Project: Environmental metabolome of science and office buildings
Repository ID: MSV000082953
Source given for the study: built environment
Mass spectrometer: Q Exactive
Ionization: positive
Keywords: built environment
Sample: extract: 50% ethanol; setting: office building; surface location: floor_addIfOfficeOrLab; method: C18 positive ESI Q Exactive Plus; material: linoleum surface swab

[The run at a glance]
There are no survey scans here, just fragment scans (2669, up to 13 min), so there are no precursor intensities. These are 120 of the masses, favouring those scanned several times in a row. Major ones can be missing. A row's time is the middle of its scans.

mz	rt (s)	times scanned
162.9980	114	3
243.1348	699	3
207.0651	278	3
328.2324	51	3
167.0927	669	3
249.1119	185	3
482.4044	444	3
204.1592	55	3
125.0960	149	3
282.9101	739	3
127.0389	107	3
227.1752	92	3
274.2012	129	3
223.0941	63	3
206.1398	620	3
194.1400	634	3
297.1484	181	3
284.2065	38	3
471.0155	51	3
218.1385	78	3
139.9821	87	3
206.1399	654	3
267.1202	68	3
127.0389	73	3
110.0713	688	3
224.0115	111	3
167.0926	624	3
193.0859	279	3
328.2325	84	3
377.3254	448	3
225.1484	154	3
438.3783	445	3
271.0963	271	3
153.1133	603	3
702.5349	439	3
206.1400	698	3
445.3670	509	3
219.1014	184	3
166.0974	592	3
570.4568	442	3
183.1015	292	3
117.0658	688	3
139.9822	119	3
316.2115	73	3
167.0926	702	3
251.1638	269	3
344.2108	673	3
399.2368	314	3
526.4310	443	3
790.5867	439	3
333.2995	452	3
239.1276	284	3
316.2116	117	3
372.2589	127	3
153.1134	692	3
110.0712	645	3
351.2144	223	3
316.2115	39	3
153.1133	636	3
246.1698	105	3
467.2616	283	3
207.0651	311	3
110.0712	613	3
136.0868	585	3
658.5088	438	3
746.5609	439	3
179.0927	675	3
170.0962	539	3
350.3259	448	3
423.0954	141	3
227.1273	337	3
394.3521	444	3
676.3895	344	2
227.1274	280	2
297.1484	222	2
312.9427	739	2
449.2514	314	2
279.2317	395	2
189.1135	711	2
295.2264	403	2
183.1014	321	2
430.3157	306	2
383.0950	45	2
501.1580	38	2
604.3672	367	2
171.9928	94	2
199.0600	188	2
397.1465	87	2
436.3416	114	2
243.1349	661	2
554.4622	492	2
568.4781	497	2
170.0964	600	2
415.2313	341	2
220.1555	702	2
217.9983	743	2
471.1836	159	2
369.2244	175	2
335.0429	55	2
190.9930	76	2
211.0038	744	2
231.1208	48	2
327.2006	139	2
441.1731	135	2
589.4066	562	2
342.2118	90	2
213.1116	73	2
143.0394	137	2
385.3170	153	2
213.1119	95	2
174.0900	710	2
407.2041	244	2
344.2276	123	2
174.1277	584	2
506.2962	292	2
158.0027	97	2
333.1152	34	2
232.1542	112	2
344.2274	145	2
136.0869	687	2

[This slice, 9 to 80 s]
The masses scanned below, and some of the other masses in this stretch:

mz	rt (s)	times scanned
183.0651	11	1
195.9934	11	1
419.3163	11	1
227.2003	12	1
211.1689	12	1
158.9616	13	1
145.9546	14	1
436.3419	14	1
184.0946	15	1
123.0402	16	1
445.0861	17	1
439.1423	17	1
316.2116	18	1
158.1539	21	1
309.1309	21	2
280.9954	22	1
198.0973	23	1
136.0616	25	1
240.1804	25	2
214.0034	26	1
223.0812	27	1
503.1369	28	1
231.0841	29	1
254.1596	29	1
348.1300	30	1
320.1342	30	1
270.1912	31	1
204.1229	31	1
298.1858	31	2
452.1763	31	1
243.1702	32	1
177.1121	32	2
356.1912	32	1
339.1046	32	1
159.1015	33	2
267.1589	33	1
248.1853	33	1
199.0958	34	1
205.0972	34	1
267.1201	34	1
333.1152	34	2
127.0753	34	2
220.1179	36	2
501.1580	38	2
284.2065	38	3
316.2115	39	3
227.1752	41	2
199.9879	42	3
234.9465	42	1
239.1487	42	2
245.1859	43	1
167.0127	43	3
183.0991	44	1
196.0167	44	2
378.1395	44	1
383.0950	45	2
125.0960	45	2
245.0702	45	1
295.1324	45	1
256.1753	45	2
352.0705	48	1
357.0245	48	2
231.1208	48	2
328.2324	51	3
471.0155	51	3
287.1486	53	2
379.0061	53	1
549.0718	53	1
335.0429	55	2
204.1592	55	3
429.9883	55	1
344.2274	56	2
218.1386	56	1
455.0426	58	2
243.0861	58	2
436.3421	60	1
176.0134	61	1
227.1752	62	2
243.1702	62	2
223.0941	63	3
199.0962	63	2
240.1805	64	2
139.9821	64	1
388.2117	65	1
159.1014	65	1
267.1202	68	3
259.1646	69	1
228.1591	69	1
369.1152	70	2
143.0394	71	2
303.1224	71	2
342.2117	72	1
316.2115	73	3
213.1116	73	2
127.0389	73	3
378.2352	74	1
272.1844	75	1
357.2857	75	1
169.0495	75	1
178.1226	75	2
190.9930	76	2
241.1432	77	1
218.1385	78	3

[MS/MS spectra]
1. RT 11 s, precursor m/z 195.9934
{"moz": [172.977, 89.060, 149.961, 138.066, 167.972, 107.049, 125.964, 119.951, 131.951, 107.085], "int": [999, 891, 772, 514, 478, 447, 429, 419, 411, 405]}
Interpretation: Likely iron adduct ion: FeC6H8N2O2+. This scan alone may not settle the call. Confidence 0.92.

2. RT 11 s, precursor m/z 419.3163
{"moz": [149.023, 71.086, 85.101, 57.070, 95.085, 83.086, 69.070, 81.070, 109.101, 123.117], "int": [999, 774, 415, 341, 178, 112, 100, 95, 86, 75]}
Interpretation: Ion C26H43O4+, likely [M+H]+ of C26H42O4; structure open. Confidence 0.95. Class: Benzene and substituted derivatives.
Assigned peaks: 57.070 = C4H9+; 69.070 = C5H9+; 71.086 = C5H11+; 81.070 = C6H9+; 83.086 = C6H11+; 85.101 = C6H13+; 95.085 = C7H11+; 109.101 = C8H13+; 123.117 = C9H15+; 149.023 = C8H5O3+

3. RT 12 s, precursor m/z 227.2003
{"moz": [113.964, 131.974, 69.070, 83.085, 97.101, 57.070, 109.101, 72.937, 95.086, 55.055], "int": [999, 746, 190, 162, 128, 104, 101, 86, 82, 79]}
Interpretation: Ion C14H27O2+, likely [M+H]+ of C14H26O2; structure open. Some main peaks are unassigned, so the spectrum may be mixed.

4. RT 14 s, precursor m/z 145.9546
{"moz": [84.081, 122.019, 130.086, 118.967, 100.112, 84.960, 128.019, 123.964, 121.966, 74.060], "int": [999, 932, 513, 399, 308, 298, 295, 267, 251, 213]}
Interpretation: Unknown.

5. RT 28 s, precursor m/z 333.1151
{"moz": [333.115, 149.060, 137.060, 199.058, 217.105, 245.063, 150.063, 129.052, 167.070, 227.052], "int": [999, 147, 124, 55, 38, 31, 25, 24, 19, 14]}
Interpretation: Best ion formula, uncertain: C12H22NaO9+. Confidence 0.81.
Assigned peaks: 129.052 = C4H10NaO3+; 137.060 = C8H9O2+; 149.060 = C9H9O2+; 167.070 = C9H11O3+; 199.058 = C7H12NaO5+; 217.105 = C8H18NaO5+; 227.052 = C8H12NaO6+; 245.063 = C8H14NaO7+ (loss of C4H8O2); 333.115 = precursor
Structure candidates for C12H22O9 [M+Na]+, most likely first: bis[2-(2-hydroxyethoxy)ethyl] 2-hydroxybutanedioate, O=C(CC(O)C(=O)OCCOCCO)OCCOCCO (35%); something else (65%)

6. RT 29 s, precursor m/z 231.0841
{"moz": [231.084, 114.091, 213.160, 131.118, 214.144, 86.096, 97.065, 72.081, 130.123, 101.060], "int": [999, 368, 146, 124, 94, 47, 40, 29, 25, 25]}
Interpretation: By mass alone: 101.060 C5H9O2+, 72.081 C4H10N+.

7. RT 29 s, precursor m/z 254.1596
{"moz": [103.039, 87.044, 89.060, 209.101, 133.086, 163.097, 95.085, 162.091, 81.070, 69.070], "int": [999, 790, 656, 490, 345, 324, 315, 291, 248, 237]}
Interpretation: Ion C10H24NO6+, likely [M+NH4]+ of C10H20O6; structure open. Confidence 0.88.
Assigned peaks: 69.070 = C5H9+; 81.070 = C6H9+; 87.044 = C4H7O2+; 89.060 = C4H9O2+; 95.085 = C7H11+; 103.039 = C4H7O3+; 133.086 = C6H13O3+; 163.097 = C7H15O4+ (loss of C3H9NO2); 209.101 = C8H17O6+ (loss of C2H7N)

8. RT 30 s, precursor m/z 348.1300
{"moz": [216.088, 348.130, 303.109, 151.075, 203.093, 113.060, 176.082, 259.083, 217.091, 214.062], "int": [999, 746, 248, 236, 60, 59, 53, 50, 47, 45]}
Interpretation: Ion C15H18N5O5+, likely [M+H]+ of C15H17N5O5; structure open. Confidence 0.77.
Assigned peaks: 113.060 = C6H9O2+; 151.075 = C9H11O2+; 176.082 = C9H10N3O+; 203.093 = C10H11N4O+; 214.062 = C11H8N3O2+; 216.088 = C10H10N5O+; 259.083 = C12H11N4O3+ (loss of C3H7NO2); 303.109 = C14H15N4O4+ (loss of CH3NO); 348.130 = precursor
Structure candidates for C15H17N5O5 [M+H]+, most likely first: Kinetin Riboside, OCC1OC(n2cnc3c(NCc4ccco4)ncnc32)C(O)C1O (20%); something else (80%)

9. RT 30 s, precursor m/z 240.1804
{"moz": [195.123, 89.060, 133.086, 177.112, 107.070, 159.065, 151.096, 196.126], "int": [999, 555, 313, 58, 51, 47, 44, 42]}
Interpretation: [M+NH4]+ of C10H22O5, probably 3,6,9,12-Tetraoxatetradecan-1-ol, CCOCCOCCOCCOCCO. Confidence 0.73. Class: Organooxygen compounds.
Assigned peaks: 89.060 = C4H9O2+; 107.070 = C4H11O3+ (*OCCOCCO); 151.096 = C6H15O4+ (*OCCOCCOCCO); 177.112 = C8H17O4+; 195.123 = C8H19O5+ (loss of C2H7N)
Structure candidates for C10H22O5 [M+NH4]+, most likely first: 3,6,9,12-Tetraoxatetradecan-1-ol, CCOCCOCCOCCOCCO (73%); something else (27%)

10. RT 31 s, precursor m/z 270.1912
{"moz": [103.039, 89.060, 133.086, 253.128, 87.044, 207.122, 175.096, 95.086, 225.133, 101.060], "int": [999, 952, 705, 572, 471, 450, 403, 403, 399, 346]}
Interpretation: Best ion formula, uncertain: C11H28NO6+. Another ion of the same compound would help confirm this. Confidence 0.62.
Assigned peaks: 87.044 = C4H7O2+; 89.060 = C4H9O2+; 95.086 = C7H11+; 101.060 = C5H9O2+; 103.039 = C4H7O3+; 133.086 = C6H13O3+; 175.096 = C8H15O4+; 207.122 = C9H19O5+; 225.133 = C9H21O6+ (loss of C2H7N)

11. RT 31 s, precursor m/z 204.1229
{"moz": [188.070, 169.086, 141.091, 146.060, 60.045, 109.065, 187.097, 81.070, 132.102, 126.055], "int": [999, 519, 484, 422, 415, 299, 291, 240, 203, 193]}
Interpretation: The ion is C9H18NO4+. Confidence 0.99.
Assigned peaks: 81.070 = C6H9+; 109.065 = C7H9O+; 141.091 = C8H13O2+ (loss of CH5NO2); 169.086 = C9H13O3+ (loss of H2O + NH3); 187.097 = C9H15O4+ (loss of NH3)

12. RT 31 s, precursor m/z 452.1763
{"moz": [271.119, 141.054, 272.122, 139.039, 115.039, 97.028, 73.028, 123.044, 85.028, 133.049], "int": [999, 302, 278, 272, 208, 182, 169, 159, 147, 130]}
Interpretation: Best ion formula, uncertain: C18H30NO12+. Confidence 0.87.
Assigned peaks: 73.028 = C3H5O2+; 85.028 = C4H5O2+; 97.028 = C5H5O2+; 115.039 = C5H7O3+; 123.044 = C7H7O2+; 133.049 = C5H9O4+; 139.039 = C7H7O3+; 141.054 = C7H9O3+

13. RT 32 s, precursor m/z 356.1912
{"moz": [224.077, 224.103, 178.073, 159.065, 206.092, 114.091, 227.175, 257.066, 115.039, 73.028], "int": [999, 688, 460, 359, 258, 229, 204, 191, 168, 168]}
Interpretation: Best ion formula, uncertain: C14H30NO9+. This scan alone may not settle the call.

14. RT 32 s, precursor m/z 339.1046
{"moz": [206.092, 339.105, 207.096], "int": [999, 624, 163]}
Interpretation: Best ion formula, uncertain: C14H20NaO8+. Another ion of the same compound would help confirm this.

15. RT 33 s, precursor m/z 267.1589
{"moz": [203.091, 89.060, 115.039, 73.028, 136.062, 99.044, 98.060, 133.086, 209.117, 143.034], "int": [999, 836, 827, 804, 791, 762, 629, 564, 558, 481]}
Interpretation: By mass alone: 143.034 C6H7O4+, 133.086 C6H13O3+, 115.039 C5H7O3+, 99.044 C5H7O2+, 89.060 C4H9O2+, 73.028 C3H5O2+. Often a marker: 133.086 (polyethylene glycol unit), 89.060 (polyethylene glycol unit); isomers are possible.

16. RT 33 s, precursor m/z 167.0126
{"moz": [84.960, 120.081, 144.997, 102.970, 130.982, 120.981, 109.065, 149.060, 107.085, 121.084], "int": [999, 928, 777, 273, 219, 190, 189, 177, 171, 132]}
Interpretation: Reads as inorganic or metal-containing ion. This scan alone may not settle the call. Confidence 0.78.

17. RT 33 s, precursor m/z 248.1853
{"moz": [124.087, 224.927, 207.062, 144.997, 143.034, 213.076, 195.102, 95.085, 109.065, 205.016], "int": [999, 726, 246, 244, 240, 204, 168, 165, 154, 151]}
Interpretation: Best ion formula, uncertain: C12H26NO4+. This scan alone may not settle the call. Some main peaks are unassigned, so the spectrum may be mixed.

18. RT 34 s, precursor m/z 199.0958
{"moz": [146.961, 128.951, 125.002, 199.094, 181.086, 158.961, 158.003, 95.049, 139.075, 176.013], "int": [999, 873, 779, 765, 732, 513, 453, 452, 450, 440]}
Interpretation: Precursor loses H2O to 181.086, C2H4O2 to 139.075. By mass alone: 95.049 C6H7O+.

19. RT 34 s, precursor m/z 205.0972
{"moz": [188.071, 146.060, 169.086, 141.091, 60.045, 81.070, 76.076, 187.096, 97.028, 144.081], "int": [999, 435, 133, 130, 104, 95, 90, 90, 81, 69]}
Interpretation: [M+H]+ of C11H12N2O2, probably Tryptophan, NC(Cc1c[nH]c2ccccc12)C(=O)O. Confidence 0.78.
Assigned peaks: 60.045 = C2H6NO+; 81.070 = C6H9+; 97.028 = C5H5O2+; 144.081 = C10H10N+ (loss of CH3NO2); 146.060 = C9H8NO+ (loss of C2H5NO); 188.071 = C11H10NO2+ (loss of NH3)
Structure candidates for C11H12N2O2 [M+H]+, most likely first: Tryptophan, NC(Cc1c[nH]c2ccccc12)C(=O)O (78%); 2-(1H-indol-3-ylmethylamino)acetic acid, O=C(O)CNCc1c[nH]c2ccccc12 (12%); something else (10%)

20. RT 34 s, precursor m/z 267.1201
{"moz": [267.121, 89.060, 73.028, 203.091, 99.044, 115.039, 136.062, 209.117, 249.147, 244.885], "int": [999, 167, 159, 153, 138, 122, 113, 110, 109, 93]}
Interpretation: By mass alone: 136.062 C5H6N5+, 115.039 C5H7O3+, 99.044 C5H7O2+, 89.060 C4H9O2+, 73.028 C3H5O2+. Often a marker: 136.062 (protonated adenine), 89.060 (polyethylene glycol unit); isomers are possible.

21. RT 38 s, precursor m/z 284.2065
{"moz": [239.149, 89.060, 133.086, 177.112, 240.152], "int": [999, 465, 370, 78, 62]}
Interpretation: Tentatively 3,6,9,12,15-Pentaoxaheptadecan-1-ol, CCOCCOCCOCCOCCOCCO (C12H26O6, [M+NH4]+). Confidence 0.54. Class: Organooxygen compounds.
Assigned peaks: 89.060 = C4H9O2+; 133.086 = C6H13O3+; 239.149 = C10H23O6+ (loss of C2H7N)
Structure candidates for C12H26O6 [M+NH4]+, most likely first: 3,6,9,12,15-Pentaoxaheptadecan-1-ol, CCOCCOCCOCCOCCOCCO (54%); something else (46%)

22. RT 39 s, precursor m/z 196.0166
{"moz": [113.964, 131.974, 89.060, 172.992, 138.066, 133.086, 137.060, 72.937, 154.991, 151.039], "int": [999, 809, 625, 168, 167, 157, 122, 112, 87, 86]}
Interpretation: Reads as metal adduct ion. Confidence 0.68.

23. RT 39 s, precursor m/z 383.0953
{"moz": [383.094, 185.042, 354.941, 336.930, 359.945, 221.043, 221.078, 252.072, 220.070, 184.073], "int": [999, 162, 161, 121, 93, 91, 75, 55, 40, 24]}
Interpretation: The ion is C15H20NaO10+. This scan alone may not settle the call.

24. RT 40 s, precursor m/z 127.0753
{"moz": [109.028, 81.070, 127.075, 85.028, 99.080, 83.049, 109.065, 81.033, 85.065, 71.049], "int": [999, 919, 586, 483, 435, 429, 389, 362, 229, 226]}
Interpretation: Ion C7H11O2+, likely [M+H]+ of C7H10O2; structure open. Confidence 0.94.
Assigned peaks: 71.049 = C4H7O+ (loss of C3H4O); 81.033 = C5H5O+ (loss of C2H6O); 81.070 = C6H9+ (loss of CH2O2); 83.049 = C5H7O+ (loss of C2H4O); 85.028 = C4H5O2+ (loss of C3H6); 85.065 = C5H9O+ (loss of C2H2O); 99.080 = C6H11O+ (loss of CO); 109.065 = C7H9O+ (loss of H2O); 127.075 = precursor
Structure candidates for C7H10O2 [M+H]+, most likely first: CC1CC(C)C(=O)C1=O (13%); 2-oxohept-3-enal, CCCC=CC(=O)C=O (7%); 4-propyl-2H-furan-5-one, CCCC1=CCOC1=O (6%); 6-hydroxy-2-methylhexa-2,4-dienal, CC(C=O)=CC=CCO (4%); something else (70%)

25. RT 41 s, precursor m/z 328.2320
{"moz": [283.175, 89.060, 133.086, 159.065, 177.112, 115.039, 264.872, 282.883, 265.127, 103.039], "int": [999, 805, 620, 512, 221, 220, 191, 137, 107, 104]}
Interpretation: Ion C14H34NO7+, likely [M+NH4]+ of C14H30O7; structure open. This scan alone may not settle the call. Confidence 0.75.
Assigned peaks: 89.060 = C4H9O2+; 103.039 = C4H7O3+; 115.039 = C5H7O3+; 133.086 = C6H13O3+; 159.065 = C7H11O4+; 177.112 = C8H17O4+; 283.175 = C12H27O7+ (loss of C2H7N)
Structure candidates for C14H30O7 [M+NH4]+, most likely first: CCOCCOCCOCCOCCOCCOCCO (27%); CCC(O)COCCOCCOCCOCCOCCO (3%); something else (70%)

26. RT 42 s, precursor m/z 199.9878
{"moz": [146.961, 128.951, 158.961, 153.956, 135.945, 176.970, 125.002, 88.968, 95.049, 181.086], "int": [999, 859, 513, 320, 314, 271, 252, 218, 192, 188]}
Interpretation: Likely iron adduct ion: FeC5H8N2O3+. Confidence 0.94.

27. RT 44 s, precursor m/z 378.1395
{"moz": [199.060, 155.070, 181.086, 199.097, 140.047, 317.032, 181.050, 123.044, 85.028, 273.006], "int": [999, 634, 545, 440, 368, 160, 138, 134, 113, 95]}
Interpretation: Glucosyringic acid, COc1cc(C(=O)O)cc(OC)c1OC1OC(CO)C(O)C(O)C1O or a close isomer (C15H20O10, [M+NH4]+). Confidence 0.93. Class: Tannins.
Assigned peaks: 85.028 = C4H5O2+; 123.044 = C7H7O2+; 140.047 = C7H8O3+•; 155.070 = C8H11O3+; 181.050 = C9H9O4+; 181.086 = C10H13O3+; 199.060 = C9H11O5+; 199.097 = C10H15O4+
Structure candidates for C15H20O10 [M+NH4]+, most likely first: Glucosyringic acid, COc1cc(C(=O)O)cc(OC)c1OC1OC(CO)C(O)C(O)C1O (35%); Benzoic acid + 1O, 2MeO, O-Hex, COc1cc(C(=O)OC2OC(CO)C(O)C(O)C2O)cc(OC)c1O (18%); something else (47%)

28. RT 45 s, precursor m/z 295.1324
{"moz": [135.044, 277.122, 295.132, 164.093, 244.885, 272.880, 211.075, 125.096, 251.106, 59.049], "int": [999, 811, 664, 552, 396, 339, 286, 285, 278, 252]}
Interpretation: Ion C19H19O3+, likely [M+H]+ of C19H18O3; structure open. Confidence 0.82.
Assigned peaks: 59.049 = C3H7O+; 135.044 = C8H7O2+; 211.075 = C14H11O2+ (loss of C5H8O); 251.106 = C17H15O2+ (loss of C2H4O); 277.122 = C19H17O2+ (loss of H2O); 295.132 = precursor

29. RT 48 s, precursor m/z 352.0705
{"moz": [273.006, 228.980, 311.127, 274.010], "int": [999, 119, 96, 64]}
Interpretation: Ion C12H18NO9S+, likely [M+NH4]+ of C12H14O9S; structure open. Confidence 0.78. Class: Benzene and substituted derivatives.
Assigned peaks: 273.006 = C10H9O7S+
Structure candidates for C12H14O9S [M+NH4]+, most likely first: 3,5-bis(2-hydroxyethoxycarbonyl)benzenesulfonic acid, O=C(OCCO)c1cc(C(=O)OCCO)cc(S(=O)(=O)O)c1 (24%); 3-[2-(2-hydroxyethoxy)ethoxycarbonyl]-5-sulfobenzoic acid, O=C(O)c1cc(C(=O)OCCOCCO)cc(S(=O)(=O)O)c1 (22%); something else (54%)

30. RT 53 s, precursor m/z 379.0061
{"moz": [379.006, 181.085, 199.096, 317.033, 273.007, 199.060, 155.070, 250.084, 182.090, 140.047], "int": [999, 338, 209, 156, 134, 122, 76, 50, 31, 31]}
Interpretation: By mass alone: 155.070 C8H11O3+.

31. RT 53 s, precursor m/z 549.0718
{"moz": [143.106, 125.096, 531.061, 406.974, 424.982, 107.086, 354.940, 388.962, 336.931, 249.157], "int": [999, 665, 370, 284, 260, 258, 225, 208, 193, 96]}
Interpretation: Precursor loses H2O to 531.061. By mass alone: 143.106 C8H15O2+, 107.086 C8H11+.

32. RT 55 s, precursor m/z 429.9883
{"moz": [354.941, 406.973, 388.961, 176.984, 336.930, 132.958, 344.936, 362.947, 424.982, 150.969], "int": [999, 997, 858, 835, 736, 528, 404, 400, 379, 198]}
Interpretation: Reads as inorganic or metal-containing ion. Confidence 0.65.

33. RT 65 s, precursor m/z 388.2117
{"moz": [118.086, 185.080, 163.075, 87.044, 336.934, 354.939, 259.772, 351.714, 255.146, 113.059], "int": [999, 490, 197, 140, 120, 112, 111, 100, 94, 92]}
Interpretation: The ion is C22H30NO5+. Confidence 0.97.
Assigned peaks: 87.044 = C4H7O2+; 113.059 = C6H9O2+; 163.075 = C10H11O2+; 185.080 = C9H13O4+

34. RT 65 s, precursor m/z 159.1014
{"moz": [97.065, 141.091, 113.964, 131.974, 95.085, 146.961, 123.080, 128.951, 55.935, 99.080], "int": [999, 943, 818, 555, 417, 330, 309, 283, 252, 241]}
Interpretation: Ion C8H15O3+, likely [M+H]+ of C8H14O3; structure open. Confidence 0.99.
Assigned peaks: 95.085 = C7H11+ (loss of CH2O2 + H2O); 97.065 = C6H9O+ (loss of C2H6O2); 99.080 = C6H11O+ (loss of C2H4O2); 123.080 = C8H11O+ (loss of 2 H2O); 141.091 = C8H13O2+ (loss of H2O)

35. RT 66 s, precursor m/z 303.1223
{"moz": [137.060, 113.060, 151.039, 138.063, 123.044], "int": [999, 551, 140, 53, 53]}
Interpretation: Ion C17H19O5+, likely [M+H]+ of C17H18O5; structure open. Confidence 0.95.
Assigned peaks: 113.060 = C6H9O2+; 123.044 = C7H7O2+; 137.060 = C8H9O2+; 151.039 = C8H7O3+

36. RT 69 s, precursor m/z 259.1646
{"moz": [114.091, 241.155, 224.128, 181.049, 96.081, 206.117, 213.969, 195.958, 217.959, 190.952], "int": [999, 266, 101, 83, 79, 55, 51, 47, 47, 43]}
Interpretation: Ion C12H23N2O4+, likely [M+H]+ of C12H22N2O4; structure open. Confidence 0.95.
Assigned peaks: 96.081 = C6H10N+; 114.091 = C6H12NO+; 206.117 = C12H16NO2+ (loss of 2 H2O + NH3); 224.128 = C12H18NO3+ (loss of H2O + NH3); 241.155 = C12H21N2O3+ (loss of H2O)
Structure candidates for C12H22N2O4 [M+H]+, most likely first: NC(=O)CCCCCNC(=O)CCCCC(=O)O (in silico) (15%); something else (85%)

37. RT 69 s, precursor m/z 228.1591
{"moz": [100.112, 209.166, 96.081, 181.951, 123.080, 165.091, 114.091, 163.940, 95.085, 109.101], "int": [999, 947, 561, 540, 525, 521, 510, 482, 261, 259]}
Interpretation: The ion is C12H22NO3+. Confidence 0.99.
Assigned peaks: 95.085 = C7H11+; 109.101 = C8H13+; 123.080 = C8H11O+; 165.091 = C10H13O2+

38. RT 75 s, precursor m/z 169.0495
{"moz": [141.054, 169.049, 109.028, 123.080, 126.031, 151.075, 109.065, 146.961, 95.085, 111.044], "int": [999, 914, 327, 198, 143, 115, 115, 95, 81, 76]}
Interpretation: Ion C8H9O4+, likely [M+H]+ of C8H8O4; structure open. Confidence 0.98.
Assigned peaks: 109.028 = C6H5O2+ (loss of C2H4O2); 111.044 = C6H7O2+ (loss of C2H2O2); 126.031 = C6H6O3+•; 141.054 = C7H9O3+ (loss of CO); 169.049 = precursor
Structure candidates for C8H8O4 [M+H]+, most likely first: 2,6-Dimethoxyquinone, COC1=CC(=O)C=C(OC)C1=O (18%); 2,5-Dimethoxy-1,4-benzoquinone, COC1=CC(=O)C(OC)=CC1=O (14%); 4,5-dimethoxycyclohexa-3,5-diene-1,2-dione, COC1=CC(=O)C(=O)C=C1OC (5%); 3,5-dimethoxycyclohexa-3,5-diene-1,2-dione, COC1=CC(=O)C(=O)C(OC)=C1 (4%); something else (59%)

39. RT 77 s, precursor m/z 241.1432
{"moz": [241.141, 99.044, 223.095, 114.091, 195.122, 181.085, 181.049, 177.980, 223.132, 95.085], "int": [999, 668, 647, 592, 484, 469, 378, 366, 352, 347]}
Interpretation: The ion is C13H21O4+. Confidence 0.94.
Assigned peaks: 95.085 = C7H11+; 99.044 = C5H7O2+; 181.085 = C10H13O3+ (loss of C3H8O); 223.132 = C13H19O3+ (loss of H2O); 241.141 = precursor
Structure candidates for C13H20O4 [M+H]+, most likely first: 9-hydroxy-3-methyl-8-oxo-dodec-trans-6-en-4-olide, CCCC(O)C(=O)C=CCC1OC(=O)CC1C (14%); something else (86%)

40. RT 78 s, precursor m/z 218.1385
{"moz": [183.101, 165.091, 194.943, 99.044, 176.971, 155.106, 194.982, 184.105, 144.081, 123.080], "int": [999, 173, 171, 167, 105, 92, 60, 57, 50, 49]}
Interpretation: The ion is C10H20NO4+. Confidence 1.00.
Assigned peaks: 99.044 = C5H7O2+; 123.080 = C8H11O+; 155.106 = C9H15O2+ (loss of CH5NO2); 165.091 = C10H13O2+ (loss of 2 H2O + NH3); 183.101 = C10H15O3+ (loss of H2O + NH3)

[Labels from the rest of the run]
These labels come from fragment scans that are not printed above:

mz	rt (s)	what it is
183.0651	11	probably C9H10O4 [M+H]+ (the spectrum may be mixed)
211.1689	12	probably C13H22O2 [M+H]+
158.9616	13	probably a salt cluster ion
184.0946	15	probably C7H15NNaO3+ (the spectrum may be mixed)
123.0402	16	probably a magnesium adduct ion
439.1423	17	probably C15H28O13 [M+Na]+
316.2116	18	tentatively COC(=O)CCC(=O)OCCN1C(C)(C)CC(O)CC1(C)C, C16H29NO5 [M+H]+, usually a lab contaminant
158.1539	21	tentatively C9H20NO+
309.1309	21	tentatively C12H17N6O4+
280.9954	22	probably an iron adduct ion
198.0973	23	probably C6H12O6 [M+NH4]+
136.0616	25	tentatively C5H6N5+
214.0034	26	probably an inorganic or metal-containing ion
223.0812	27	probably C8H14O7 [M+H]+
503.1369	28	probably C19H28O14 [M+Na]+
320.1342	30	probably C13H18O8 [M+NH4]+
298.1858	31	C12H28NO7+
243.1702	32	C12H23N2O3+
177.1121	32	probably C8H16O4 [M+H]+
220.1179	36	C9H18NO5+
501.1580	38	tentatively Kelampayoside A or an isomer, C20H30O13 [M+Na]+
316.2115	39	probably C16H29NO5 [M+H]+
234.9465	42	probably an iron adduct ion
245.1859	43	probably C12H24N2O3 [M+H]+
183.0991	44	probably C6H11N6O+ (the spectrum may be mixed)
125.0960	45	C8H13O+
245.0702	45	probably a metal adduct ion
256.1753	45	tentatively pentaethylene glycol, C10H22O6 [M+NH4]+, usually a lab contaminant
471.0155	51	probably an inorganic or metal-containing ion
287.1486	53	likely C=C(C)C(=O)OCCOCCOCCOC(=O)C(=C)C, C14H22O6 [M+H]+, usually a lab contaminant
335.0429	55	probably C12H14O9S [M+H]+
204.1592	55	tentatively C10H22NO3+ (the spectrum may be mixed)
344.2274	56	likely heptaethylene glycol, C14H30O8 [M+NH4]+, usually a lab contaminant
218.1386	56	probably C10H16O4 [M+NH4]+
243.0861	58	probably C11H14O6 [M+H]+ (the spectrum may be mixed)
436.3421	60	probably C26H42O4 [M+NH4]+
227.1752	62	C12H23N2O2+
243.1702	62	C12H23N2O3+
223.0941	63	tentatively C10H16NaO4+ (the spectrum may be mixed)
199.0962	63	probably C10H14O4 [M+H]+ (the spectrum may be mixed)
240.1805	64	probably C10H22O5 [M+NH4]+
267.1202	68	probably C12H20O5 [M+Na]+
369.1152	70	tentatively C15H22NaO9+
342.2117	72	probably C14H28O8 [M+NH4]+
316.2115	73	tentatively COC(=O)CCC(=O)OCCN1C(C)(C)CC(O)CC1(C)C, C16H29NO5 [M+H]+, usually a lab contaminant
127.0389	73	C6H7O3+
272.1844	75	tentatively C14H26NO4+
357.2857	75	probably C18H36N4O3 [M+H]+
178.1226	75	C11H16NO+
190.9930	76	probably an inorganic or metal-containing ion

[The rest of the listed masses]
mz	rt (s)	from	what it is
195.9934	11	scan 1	probably an iron adduct ion
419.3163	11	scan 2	probably C26H42O4 [M+H]+
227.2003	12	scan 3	probably C14H26O2 [M+H]+ (the spectrum may be mixed)
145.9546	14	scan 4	unlabelled
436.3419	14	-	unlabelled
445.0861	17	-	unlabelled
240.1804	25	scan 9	likely 3,6,9,12-Tetraoxatetradecan-1-ol, C10H22O5 [M+NH4]+, usually a lab contaminant
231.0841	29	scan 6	unlabelled
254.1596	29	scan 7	probably C10H20O6 [M+NH4]+
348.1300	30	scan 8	probably C15H17N5O5 [M+H]+
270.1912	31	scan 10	tentatively C11H28NO6+
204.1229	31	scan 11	C9H18NO4+
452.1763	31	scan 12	tentatively C18H30NO12+
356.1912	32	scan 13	tentatively C14H30NO9+
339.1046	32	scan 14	tentatively C14H20NaO8+
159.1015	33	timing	probably [M+H-H2O]+ of the molecule that gives 177.1121 (C8H16O4)
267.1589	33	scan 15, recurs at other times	unlabelled (perhaps background, or a peak's tail)
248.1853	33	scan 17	tentatively C12H26NO4+ (the spectrum may be mixed)
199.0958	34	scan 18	unlabelled
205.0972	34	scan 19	likely Tryptophan, C11H12N2O2 [M+H]+
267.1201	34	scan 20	unlabelled
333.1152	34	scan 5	tentatively C12H22NaO9+
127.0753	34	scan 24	probably C7H10O2 [M+H]+
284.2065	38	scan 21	tentatively 3,6,9,12,15-Pentaoxaheptadecan-1-ol, C12H26O6 [M+NH4]+, usually a lab contaminant
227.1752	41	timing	probably [M+H-H2O]+ of the molecule that gives 245.1859 (C12H24N2O3)
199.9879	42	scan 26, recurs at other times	probably an iron adduct ion (perhaps background, or a peak's tail)
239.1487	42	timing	probably [M+H]+ of the molecule that gives 256.1753 (tentatively pentaethylene glycol), usually a lab contaminant
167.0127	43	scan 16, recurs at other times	probably an inorganic or metal-containing ion (perhaps background, or a peak's tail)
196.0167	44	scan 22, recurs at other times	probably a metal adduct ion (perhaps background, or a peak's tail)
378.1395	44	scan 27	Glucosyringic acid or an isomer, C15H20O10 [M+NH4]+
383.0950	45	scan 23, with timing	probably [M+Na]+ of the molecule that gives 378.1395 (Glucosyringic acid or an isomer)
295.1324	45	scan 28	probably C19H18O3 [M+H]+
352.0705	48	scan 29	probably C12H14O9S [M+NH4]+
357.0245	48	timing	probably [M+Na]+ of the molecule that gives 352.0705 (C12H14O9S)
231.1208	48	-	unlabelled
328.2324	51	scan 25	probably C14H30O7 [M+NH4]+
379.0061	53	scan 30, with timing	probably [M+2Na-H]+ of the molecule that gives 335.0429 (C12H14O9S)
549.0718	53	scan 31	unlabelled
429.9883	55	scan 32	probably an inorganic or metal-containing ion
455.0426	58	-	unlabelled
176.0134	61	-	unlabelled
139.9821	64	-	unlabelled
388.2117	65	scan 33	C22H30NO5+
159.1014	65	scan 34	probably C8H14O3 [M+H]+
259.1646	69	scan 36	probably C12H22N2O4 [M+H]+
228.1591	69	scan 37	C12H22NO3+
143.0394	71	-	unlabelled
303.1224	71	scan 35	probably C17H18O5 [M+H]+
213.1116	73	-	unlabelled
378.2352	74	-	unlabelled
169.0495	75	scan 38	probably C8H8O4 [M+H]+
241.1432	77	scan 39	C13H21O4+
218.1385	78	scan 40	C10H20NO4+

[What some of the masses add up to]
- At 32 s, 2 masses probably come from one molecule, C8H16O4: 177.1121 [M+H]+ and 159.1015 [M+H-H2O]+.
- At 43 s, 2 masses probably come from one molecule, C12H24N2O3: 245.1859 [M+H]+ and 227.1752 [M+H-H2O]+.
- At 44 s, 2 masses probably come from one molecule, Glucosyringic acid or an isomer (C15H20O10): 378.1395 [M+NH4]+ and 383.0950 [M+Na]+.
- At 45 s, 2 masses probably come from one molecule, tentatively pentaethylene glycol (C10H22O6), usually a lab contaminant: 256.1753 [M+NH4]+ and 239.1487 [M+H]+.
- At 48 s, 2 masses probably come from one molecule, C12H14O9S: 352.0705 [M+NH4]+ and 357.0245 [M+Na]+.
- At 55 s, 2 masses probably come from one molecule, C12H14O9S: 335.0429 [M+H]+ and 379.0061 [M+2Na-H]+.